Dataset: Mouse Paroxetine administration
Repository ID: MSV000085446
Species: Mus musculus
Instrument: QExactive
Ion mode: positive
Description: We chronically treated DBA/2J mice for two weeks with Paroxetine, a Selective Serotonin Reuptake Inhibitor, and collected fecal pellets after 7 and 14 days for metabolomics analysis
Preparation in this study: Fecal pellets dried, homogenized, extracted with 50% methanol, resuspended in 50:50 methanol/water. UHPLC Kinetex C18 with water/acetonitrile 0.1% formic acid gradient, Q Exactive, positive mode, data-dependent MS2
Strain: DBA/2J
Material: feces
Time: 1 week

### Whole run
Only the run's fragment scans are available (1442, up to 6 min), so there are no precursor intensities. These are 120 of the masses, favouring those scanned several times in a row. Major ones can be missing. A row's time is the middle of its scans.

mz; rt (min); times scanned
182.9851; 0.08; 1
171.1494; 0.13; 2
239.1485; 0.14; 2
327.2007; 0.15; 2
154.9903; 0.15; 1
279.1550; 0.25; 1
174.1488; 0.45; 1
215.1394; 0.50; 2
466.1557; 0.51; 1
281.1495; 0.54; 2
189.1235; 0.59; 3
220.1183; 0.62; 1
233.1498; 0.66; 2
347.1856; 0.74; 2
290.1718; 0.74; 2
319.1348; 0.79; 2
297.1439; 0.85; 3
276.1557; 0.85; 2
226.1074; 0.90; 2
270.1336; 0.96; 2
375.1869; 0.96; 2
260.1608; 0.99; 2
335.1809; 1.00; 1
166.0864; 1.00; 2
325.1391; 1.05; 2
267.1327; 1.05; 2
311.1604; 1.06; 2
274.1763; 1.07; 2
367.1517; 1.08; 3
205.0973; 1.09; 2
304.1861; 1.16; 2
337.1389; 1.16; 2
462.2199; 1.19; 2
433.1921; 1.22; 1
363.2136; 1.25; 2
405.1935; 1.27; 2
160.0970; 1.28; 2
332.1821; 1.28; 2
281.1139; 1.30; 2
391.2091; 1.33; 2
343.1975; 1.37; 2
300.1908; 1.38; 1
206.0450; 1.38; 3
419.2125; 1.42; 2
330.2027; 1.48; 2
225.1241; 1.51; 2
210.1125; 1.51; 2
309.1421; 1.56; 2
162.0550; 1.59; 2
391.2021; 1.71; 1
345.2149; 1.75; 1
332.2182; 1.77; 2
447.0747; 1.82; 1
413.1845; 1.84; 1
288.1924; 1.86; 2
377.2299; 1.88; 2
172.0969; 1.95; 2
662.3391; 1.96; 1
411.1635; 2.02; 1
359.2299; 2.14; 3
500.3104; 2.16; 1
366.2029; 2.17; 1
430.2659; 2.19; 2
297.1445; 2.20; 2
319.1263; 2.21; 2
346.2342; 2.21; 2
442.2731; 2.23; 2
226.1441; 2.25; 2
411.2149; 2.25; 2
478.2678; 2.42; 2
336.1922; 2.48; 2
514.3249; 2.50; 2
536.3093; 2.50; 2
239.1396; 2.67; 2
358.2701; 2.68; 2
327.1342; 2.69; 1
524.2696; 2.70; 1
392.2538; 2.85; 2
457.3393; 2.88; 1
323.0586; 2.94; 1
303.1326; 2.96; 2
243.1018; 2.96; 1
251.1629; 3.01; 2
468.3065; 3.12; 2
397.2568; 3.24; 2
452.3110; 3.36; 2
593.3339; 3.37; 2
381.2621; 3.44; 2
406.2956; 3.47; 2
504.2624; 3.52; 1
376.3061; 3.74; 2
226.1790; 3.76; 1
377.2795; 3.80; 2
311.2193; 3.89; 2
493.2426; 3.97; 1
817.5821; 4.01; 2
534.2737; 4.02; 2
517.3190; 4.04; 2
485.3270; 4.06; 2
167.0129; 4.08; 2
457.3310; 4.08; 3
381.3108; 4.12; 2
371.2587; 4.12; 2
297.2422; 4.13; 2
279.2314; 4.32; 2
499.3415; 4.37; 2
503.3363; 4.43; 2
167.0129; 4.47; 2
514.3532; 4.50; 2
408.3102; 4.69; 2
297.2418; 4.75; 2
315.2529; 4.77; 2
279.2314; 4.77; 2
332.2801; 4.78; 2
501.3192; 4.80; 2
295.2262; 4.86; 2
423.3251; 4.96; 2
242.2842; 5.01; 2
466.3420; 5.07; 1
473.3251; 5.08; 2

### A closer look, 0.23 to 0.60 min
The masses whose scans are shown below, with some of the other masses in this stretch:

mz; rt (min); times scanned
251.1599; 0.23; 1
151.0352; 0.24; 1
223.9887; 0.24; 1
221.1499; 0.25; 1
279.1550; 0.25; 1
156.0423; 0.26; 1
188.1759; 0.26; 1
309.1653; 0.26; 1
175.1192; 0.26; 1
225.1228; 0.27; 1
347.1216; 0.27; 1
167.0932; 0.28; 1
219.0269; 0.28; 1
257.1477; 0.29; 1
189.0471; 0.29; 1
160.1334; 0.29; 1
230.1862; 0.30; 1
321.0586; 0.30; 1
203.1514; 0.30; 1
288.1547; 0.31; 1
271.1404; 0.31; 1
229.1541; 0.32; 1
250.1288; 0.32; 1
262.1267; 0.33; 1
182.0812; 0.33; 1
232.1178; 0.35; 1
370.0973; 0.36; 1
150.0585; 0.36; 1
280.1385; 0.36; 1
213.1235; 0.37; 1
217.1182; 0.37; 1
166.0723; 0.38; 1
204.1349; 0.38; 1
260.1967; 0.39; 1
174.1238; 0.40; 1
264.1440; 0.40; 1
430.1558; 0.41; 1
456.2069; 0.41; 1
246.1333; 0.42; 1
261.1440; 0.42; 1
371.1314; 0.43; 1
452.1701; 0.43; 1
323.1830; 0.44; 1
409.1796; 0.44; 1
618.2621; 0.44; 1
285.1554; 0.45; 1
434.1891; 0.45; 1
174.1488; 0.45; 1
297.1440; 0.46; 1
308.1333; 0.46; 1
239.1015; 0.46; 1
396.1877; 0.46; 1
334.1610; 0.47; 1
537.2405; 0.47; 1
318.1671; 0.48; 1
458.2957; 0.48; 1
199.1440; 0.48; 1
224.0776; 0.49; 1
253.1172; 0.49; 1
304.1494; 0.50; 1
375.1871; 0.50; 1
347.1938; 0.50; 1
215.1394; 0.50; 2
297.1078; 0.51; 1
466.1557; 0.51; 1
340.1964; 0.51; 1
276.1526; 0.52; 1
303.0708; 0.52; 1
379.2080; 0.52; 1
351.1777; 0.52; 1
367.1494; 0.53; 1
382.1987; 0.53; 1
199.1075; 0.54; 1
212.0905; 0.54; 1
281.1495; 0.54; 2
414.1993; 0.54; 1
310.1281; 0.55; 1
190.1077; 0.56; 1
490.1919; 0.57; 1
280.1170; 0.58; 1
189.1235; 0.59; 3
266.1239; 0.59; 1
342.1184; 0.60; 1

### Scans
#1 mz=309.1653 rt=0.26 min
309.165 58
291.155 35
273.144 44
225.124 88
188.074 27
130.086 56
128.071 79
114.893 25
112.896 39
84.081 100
Precursor loses H2O to 291.155, 2 H2O to 273.144. Tentatively fructosyl-lysine, NC(CCCCNCC(=O)C(O)C(O)C(O)CO)C(=O)O (C12H24N2O7, [M+H]+). Likely class: Carboxylic acids and derivatives.
Structure candidates for C12H24N2O7 [M+H]+, most likely first:
fructosyl-lysine, NC(CCCCNCC(=O)C(O)C(O)C(O)CO)C(=O)O (0.65)
NC(CCCCNCC1(O)OCC(O)C(O)C1O)C(=O)O (0.04)
e-Fructoselysine, NC(CCCCNCC1(O)OC(CO)C(O)C1O)C(=O)O (0.04)
NCCCCC(NCC1(O)OC(CO)C(O)C1O)C(=O)O (0.03)
none of these (0.24)

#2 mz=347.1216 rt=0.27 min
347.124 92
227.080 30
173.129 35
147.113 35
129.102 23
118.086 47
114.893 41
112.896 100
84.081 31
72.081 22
Comes out with scan 1, and together they fit one molecule, C12H24N2O7, as [M+H]+ there and [M+K]+ here. Without that clue: Low-mass fragments fit 147.113 C6H15N2O2+, 118.086 C5H12NO2+, 84.081 C5H10N+, 72.081 C4H10N+. Commonly read as 84.081 (lysine or pipecolate immonium), though other structures fit. Formula: undetermined. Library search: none.

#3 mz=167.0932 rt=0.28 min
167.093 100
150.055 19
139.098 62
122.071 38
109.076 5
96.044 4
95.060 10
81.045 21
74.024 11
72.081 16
Precursor loses CO to 139.098, CH3NO to 122.071. C7H11N4O+; most likely C7H10N4O as [M+H]+. No structure assigned.
Structure candidates for C7H10N4O [M+H]+, most likely first:
4-amino-5-formamidomethyl-2-methylpyrimidine, Cc1ncc(CNC=O)c(N)n1 (0.23)
none of these (0.77)

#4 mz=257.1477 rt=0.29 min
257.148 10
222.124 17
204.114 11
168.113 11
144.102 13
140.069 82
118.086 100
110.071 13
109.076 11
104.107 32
Tentative composition C10H22N2NaO4+. A better scan would help confirm this.

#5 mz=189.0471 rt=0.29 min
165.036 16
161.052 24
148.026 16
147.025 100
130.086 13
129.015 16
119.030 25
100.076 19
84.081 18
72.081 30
Precursor loses CO to 161.052. Formula: undetermined. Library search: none.

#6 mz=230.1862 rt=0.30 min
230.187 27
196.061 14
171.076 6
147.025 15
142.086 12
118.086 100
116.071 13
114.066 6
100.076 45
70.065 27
Tentative composition C11H24N3O2+.

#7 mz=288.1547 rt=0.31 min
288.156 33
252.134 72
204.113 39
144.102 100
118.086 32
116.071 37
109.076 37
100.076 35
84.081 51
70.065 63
Precursor loses 2 H2O to 252.134. Tentative composition C12H22N3O5+.

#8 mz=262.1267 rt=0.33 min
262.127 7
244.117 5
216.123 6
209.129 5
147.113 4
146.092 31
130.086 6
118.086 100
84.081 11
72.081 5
The ion is C11H20NO6+. Likely class: Carboxylic acids and derivatives.
Structure candidates for C11H21NO7 [M+H-H2O]+, most likely first:
CC(C)C(NCC(=O)C(O)C(O)C(O)CO)C(=O)O (0.07)
Fructosyl valine, CC(C)C(NC1(CO)OC(CO)C(O)C1O)C(=O)O (0.06)
N-(1-Deoxy-1-fructosyl)valine, CC(C)C(NCC1(O)OC(CO)C(O)C1O)C(=O)O (0.05)
none of these (0.82)

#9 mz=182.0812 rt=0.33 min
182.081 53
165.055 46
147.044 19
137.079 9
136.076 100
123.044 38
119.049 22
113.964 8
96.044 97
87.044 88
The ion is C9H12NO3+.

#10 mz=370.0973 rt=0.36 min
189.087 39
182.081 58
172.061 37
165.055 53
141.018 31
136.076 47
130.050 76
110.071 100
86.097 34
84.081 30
Low-mass fragments fit 130.050 C5H8NO3+, 86.097 C5H12N+, 84.081 C5H10N+. Commonly read as 86.097 (leucine or isoleucine immonium), 84.081 (lysine or pipecolate immonium), though other structures fit. Formula: undetermined. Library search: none.

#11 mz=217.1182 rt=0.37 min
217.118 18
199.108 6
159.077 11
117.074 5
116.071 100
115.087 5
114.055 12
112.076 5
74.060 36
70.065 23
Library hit: H-thr-pro-oh; C9H16N2O4; [M+H]+; CC(O)C(N)C(=O)N1CCCC1C(=O)O.

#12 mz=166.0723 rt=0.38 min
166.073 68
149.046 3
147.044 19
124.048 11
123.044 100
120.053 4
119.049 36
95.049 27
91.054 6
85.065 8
Tentative composition C6H8N5O+.

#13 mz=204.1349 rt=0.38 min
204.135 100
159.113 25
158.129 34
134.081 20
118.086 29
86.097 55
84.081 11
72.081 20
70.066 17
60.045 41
C8H18N3O3+; most likely C8H17N3O3 as [M+H]+. No structure assigned.

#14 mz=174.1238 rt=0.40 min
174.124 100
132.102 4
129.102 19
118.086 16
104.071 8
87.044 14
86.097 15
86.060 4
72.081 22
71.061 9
C7H16N3O2+; most likely C7H15N3O2 as [M+H]+. No structure assigned. Likely class: Carboxylic acids and derivatives.
Structure candidates for C7H15N3O2 [M+H]+, most likely first:
CN=C(N)NC(C(=O)O)C(C)C (in silico) (0.05)
CN=C(NC)NCCCC(=O)O (in silico) (0.04)
NIO, CC(=N)NCCCC(N)C(=O)O (0.04)
none of these (0.87)

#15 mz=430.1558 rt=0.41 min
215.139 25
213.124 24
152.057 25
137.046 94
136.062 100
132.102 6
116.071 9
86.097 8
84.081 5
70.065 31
C16H24N5O9+; most likely C16H23N5O9 as [M+H]+. No structure assigned.
Structure candidates for C16H23N5O9 [M+H]+, most likely first:
Nc1ncnc2c1ncn2C1OC(CO)C(OC2OC(CO)C(O)C(O)C2O)C1O (0.09)
Nc1ncnc2c1ncn2C1OC(COC2OC(CO)C(O)C(O)C2O)C(O)C1O (in silico) (0.04)
none of these (0.87)

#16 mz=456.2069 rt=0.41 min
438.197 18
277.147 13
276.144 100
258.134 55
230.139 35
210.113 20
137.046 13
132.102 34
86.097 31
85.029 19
C18H34NO12+; most likely C18H33NO12 as [M+H]+. No structure assigned.
Structure candidates for C18H33NO12 [M+H]+, most likely first:
CC(C)CC(NCC1(O)OC(CO)C(OC2OC(CO)C(O)C(O)C2O)C1O)C(=O)O (0.10)
CC(C)CC(NCC1(O)OCC(O)C(OC2OC(CO)C(O)C(O)C2O)C1O)C(=O)O (0.08)
none of these (0.82)

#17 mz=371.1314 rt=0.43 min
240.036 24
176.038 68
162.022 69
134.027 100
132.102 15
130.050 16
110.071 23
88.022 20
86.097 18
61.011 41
Low-mass fragments fit 130.050 C5H8NO3+, 86.097 C5H12N+. Commonly read as 86.097 (leucine or isoleucine immonium), though other structures fit. Formula: undetermined. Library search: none.

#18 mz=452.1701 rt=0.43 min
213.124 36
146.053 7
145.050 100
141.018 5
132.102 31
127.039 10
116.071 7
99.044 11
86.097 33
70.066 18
Low-mass fragments fit 116.071 C5H10NO2+, 86.097 C5H12N+, 70.066 C4H8N+. Commonly read as 86.097 (leucine or isoleucine immonium), 70.066 (proline immonium), though other structures fit. Candidate ion formulas, none certain: C17H30N3O9S+ 0.20. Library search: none.

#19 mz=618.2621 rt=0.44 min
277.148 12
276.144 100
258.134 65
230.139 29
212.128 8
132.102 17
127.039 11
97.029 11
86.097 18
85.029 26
The ion is C24H44NO17+.

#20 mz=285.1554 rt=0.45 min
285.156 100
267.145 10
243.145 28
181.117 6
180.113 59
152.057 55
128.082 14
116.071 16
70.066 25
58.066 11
C12H21N4O4+; most likely C12H20N4O4 as [M+H]+. No structure assigned. Likely class: Carboxylic acids and derivatives.

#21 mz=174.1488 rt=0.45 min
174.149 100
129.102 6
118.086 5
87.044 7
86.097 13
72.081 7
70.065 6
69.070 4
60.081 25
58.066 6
The ion is C9H20NO2+.

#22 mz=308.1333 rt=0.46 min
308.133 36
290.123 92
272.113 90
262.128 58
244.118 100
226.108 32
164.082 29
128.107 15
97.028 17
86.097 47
C12H22NO8+; most likely C12H21NO8 as [M+H]+. No structure assigned.
Structure candidates for C12H21NO8 [M+H]+, most likely first:
CC(C)CC(NC(=O)C1OC(O)C(O)C(O)C1O)C(=O)O (in silico) (0.10)
none of these (0.90)

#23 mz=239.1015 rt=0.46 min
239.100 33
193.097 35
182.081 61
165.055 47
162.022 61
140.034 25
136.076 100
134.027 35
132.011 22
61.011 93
Precursor loses CH2O2 to 193.097. Tentatively Gly-Tyr, NCC(=O)NC(Cc1ccc(O)cc1)C(=O)O or a related isomer (C11H14N2O4, [M+H]+).

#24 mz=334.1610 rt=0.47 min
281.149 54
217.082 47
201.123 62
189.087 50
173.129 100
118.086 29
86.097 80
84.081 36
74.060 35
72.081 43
C13H24N3O7+; most likely C13H23N3O7 as [M+H]+. No structure assigned.

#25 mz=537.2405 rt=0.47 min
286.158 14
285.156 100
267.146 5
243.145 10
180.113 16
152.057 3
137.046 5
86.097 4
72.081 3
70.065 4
Candidate ion formulas, none certain: C21H37N4O12+ 0.13. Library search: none.

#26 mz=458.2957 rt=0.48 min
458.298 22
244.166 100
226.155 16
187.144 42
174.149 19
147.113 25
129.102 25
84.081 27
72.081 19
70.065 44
The ion is C21H40N5O6+.

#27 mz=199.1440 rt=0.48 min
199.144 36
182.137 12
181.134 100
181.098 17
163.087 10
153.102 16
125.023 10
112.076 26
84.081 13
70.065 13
The ion is C10H19N2O2+.

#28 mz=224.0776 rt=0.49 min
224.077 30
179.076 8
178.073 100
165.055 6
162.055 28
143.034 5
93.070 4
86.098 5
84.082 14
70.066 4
Precursor loses CH2O2 to 178.073. The ion is C7H14NO7+. Possibly formed in the source.

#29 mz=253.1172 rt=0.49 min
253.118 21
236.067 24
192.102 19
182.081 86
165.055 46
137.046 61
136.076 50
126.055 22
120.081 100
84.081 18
C12H17N2O4+; most likely C12H16N2O4 as [M+H]+. No structure assigned.
Structure candidates for C12H16N2O4 [M+H]+, most likely first:
CC(N)C(=O)NC(Cc1ccc(O)cc1)C(=O)O (0.47)
CNCC(=O)NC(Cc1ccc(O)cc1)C(=O)O (0.14)
none of these (0.39)

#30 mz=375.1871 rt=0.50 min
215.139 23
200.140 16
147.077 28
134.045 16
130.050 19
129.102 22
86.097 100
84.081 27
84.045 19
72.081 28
C15H27N4O7+; most likely C15H26N4O7 as [M+H]+. No structure assigned.

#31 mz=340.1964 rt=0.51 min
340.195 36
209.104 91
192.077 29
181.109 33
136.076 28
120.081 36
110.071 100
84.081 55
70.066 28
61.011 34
C15H26N5O4+; most likely C15H25N5O4 as [M+H]+. No structure assigned.
Structure candidates for C15H25N5O4 [M+H]+, most likely first:
CCC(C)C(NC(=O)C(Cc1cnc[nH]1)NC(=O)C(C)N)C(=O)O (0.09)
CC(C)CC(NC(=O)C(Cc1cnc[nH]1)NC(=O)C(C)N)C(=O)O (0.04)
none of these (0.87)

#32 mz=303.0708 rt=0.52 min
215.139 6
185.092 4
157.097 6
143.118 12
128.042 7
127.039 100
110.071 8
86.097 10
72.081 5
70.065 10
Precursor loses C6H8O6 to 127.039. Low-mass fragments fit 86.097 C5H12N+, 72.081 C4H10N+, 70.065 C4H8N+. Formula: undetermined. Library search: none.

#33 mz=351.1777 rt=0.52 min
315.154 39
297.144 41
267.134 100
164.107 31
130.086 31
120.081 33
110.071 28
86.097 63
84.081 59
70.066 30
C14H27N2O8+; most likely C14H26N2O8 as [M+H]+. No structure assigned. A better scan would help confirm this.

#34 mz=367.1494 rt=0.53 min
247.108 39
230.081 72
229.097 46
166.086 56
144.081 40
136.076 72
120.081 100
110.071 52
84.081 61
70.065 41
Low-mass fragments fit 144.081 C10H10N+, 120.081 C8H10N+, 84.081 C5H10N+, 70.065 C4H8N+. Commonly read as 120.081 (phenylalanine immonium), 84.081 (lysine or pipecolate immonium), 70.065 (proline immonium), though other structures fit. Candidate ion formulas, none certain: C17H23N2O7+ 0.40. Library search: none.

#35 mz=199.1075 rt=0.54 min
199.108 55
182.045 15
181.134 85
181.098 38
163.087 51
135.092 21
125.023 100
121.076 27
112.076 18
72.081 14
C9H15N2O3+; most likely C9H14N2O3 as [M+H]+. No structure assigned.
Structure candidates for C9H14N2O3 [M+H]+, most likely first:
2-Methyl-3-(2',3',4'-trihydroxybutyl)pyrazine, Cc1nccnc1CC(O)C(O)CO (0.49)
4-(6-methylpyrazin-2-yl)butane-1,2,3-triol, Cc1cncc(CC(O)C(O)CO)n1 (0.18)
none of these (0.33)

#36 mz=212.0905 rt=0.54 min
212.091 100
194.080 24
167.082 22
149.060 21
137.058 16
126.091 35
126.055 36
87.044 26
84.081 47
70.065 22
Precursor loses H2O to 194.080, C2H5NO2 to 137.058. C10H14NO4+; most likely C10H13NO4 as [M+H]+. No structure assigned.

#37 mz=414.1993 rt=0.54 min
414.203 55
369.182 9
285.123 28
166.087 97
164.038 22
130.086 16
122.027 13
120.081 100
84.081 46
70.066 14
Low-mass fragments fit 120.081 C8H10N+, 84.081 C5H10N+, 70.066 C4H8N+. Commonly read as 120.081 (phenylalanine immonium), 84.081 (lysine or pipecolate immonium), though other structures fit. Formula: undetermined. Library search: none.

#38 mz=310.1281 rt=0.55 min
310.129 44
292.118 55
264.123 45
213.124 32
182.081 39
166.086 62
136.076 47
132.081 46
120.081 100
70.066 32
The ion is C15H20NO6+.

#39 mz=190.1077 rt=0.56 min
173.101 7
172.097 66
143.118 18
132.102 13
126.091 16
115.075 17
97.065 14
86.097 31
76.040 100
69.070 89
The ion is C8H16NO4+.

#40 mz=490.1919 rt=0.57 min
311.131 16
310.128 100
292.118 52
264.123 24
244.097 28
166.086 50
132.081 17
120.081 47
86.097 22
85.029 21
The ion is C21H32NO12+.

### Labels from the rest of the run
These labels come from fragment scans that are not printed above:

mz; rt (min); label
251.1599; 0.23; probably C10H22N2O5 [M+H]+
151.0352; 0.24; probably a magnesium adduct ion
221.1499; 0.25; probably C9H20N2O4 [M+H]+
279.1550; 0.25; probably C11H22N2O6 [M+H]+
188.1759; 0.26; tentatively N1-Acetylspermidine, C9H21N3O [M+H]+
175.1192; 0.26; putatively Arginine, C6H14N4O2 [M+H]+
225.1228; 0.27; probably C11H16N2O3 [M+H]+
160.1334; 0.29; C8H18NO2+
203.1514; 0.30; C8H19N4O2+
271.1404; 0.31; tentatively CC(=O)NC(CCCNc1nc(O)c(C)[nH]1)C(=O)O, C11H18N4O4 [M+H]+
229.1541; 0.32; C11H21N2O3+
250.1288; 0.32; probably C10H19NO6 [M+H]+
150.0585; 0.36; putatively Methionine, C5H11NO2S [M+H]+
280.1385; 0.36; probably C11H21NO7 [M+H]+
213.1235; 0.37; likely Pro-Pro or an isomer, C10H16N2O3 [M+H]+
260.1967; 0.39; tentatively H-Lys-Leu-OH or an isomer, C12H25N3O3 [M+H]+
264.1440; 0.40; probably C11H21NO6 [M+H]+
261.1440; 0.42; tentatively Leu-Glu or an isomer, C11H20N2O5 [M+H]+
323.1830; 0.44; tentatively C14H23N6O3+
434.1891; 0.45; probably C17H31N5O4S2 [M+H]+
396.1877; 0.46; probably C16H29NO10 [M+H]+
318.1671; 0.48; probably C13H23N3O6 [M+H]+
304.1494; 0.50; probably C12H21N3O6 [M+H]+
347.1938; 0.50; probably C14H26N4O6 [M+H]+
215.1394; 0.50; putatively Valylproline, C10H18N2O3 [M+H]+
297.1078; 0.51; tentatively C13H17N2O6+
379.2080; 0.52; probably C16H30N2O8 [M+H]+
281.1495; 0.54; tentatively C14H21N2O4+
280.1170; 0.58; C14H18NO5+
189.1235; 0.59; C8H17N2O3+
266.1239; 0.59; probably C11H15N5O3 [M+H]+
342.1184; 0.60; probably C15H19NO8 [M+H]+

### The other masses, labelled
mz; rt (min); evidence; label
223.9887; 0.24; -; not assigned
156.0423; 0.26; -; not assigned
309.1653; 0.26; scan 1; tentatively fructosyl-lysine, C12H24N2O7 [M+H]+
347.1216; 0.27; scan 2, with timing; probably [M+K]+ of the molecule that gives 309.1653 (tentatively fructosyl-lysine)
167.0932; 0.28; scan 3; probably C7H10N4O [M+H]+
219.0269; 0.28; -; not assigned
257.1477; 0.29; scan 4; tentatively C10H22N2NaO4+
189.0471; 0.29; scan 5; not assigned
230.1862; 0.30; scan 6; tentatively C11H24N3O2+
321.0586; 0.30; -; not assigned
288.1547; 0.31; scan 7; tentatively C12H22N3O5+
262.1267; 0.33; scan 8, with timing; probably [M+H-H2O]+ of the molecule that gives 280.1385 (C11H21NO7)
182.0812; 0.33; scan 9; C9H12NO3+
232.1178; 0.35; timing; probably [M+H-H2O]+ of the molecule that gives 250.1288 (C10H19NO6)
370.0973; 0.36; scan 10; not assigned
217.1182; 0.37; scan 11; putatively H-thr-pro-oh, C9H16N2O4 [M+H]+
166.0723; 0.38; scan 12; tentatively C6H8N5O+
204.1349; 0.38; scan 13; probably C8H17N3O3 [M+H]+
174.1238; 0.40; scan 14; probably C7H15N3O2 [M+H]+
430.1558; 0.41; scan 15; probably C16H23N5O9 [M+H]+
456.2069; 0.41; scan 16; probably C18H33NO12 [M+H]+
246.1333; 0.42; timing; probably [M+H-H2O]+ of the molecule that gives 264.1440 (C11H21NO6)
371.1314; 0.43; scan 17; not assigned
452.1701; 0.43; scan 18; not assigned
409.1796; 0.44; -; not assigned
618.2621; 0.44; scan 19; C24H44NO17+
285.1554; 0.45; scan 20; probably C12H20N4O4 [M+H]+
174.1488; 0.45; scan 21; C9H20NO2+
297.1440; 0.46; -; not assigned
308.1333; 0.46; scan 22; probably C12H21NO8 [M+H]+
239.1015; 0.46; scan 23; tentatively Gly-Tyr or an isomer, C11H14N2O4 [M+H]+
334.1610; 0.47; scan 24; probably C13H23N3O7 [M+H]+
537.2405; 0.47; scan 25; not assigned
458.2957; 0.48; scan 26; C21H40N5O6+
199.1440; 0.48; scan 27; C10H19N2O2+
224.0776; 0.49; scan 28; probably C7H14NO7+
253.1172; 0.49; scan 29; probably C12H16N2O4 [M+H]+
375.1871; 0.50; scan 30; probably C15H26N4O7 [M+H]+
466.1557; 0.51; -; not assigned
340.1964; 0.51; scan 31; probably C15H25N5O4 [M+H]+
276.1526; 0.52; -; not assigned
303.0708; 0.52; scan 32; not assigned
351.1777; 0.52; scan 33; probably C14H26N2O8 [M+H]+
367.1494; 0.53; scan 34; not assigned
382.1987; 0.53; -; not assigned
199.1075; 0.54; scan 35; probably C9H14N2O3 [M+H]+
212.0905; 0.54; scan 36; probably C10H13NO4 [M+H]+
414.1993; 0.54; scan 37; not assigned
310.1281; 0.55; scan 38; C15H20NO6+
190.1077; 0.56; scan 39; C8H16NO4+
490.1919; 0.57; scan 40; C21H32NO12+

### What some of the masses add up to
- At 0.26 min, 2 masses probably come from one molecule, tentatively fructosyl-lysine (C12H24N2O7): 309.1653 [M+H]+ and 347.1216 [M+K]+.
- At 0.32 min, 2 masses probably come from one molecule, C10H19NO6: 250.1288 [M+H]+ and 232.1178 [M+H-H2O]+.
- At 0.36 min, 2 masses probably come from one molecule, C11H21NO7: 280.1385 [M+H]+ and 262.1267 [M+H-H2O]+.
- At 0.40 min, 2 masses probably come from one molecule, C11H21NO6: 264.1440 [M+H]+ and 246.1333 [M+H-H2O]+.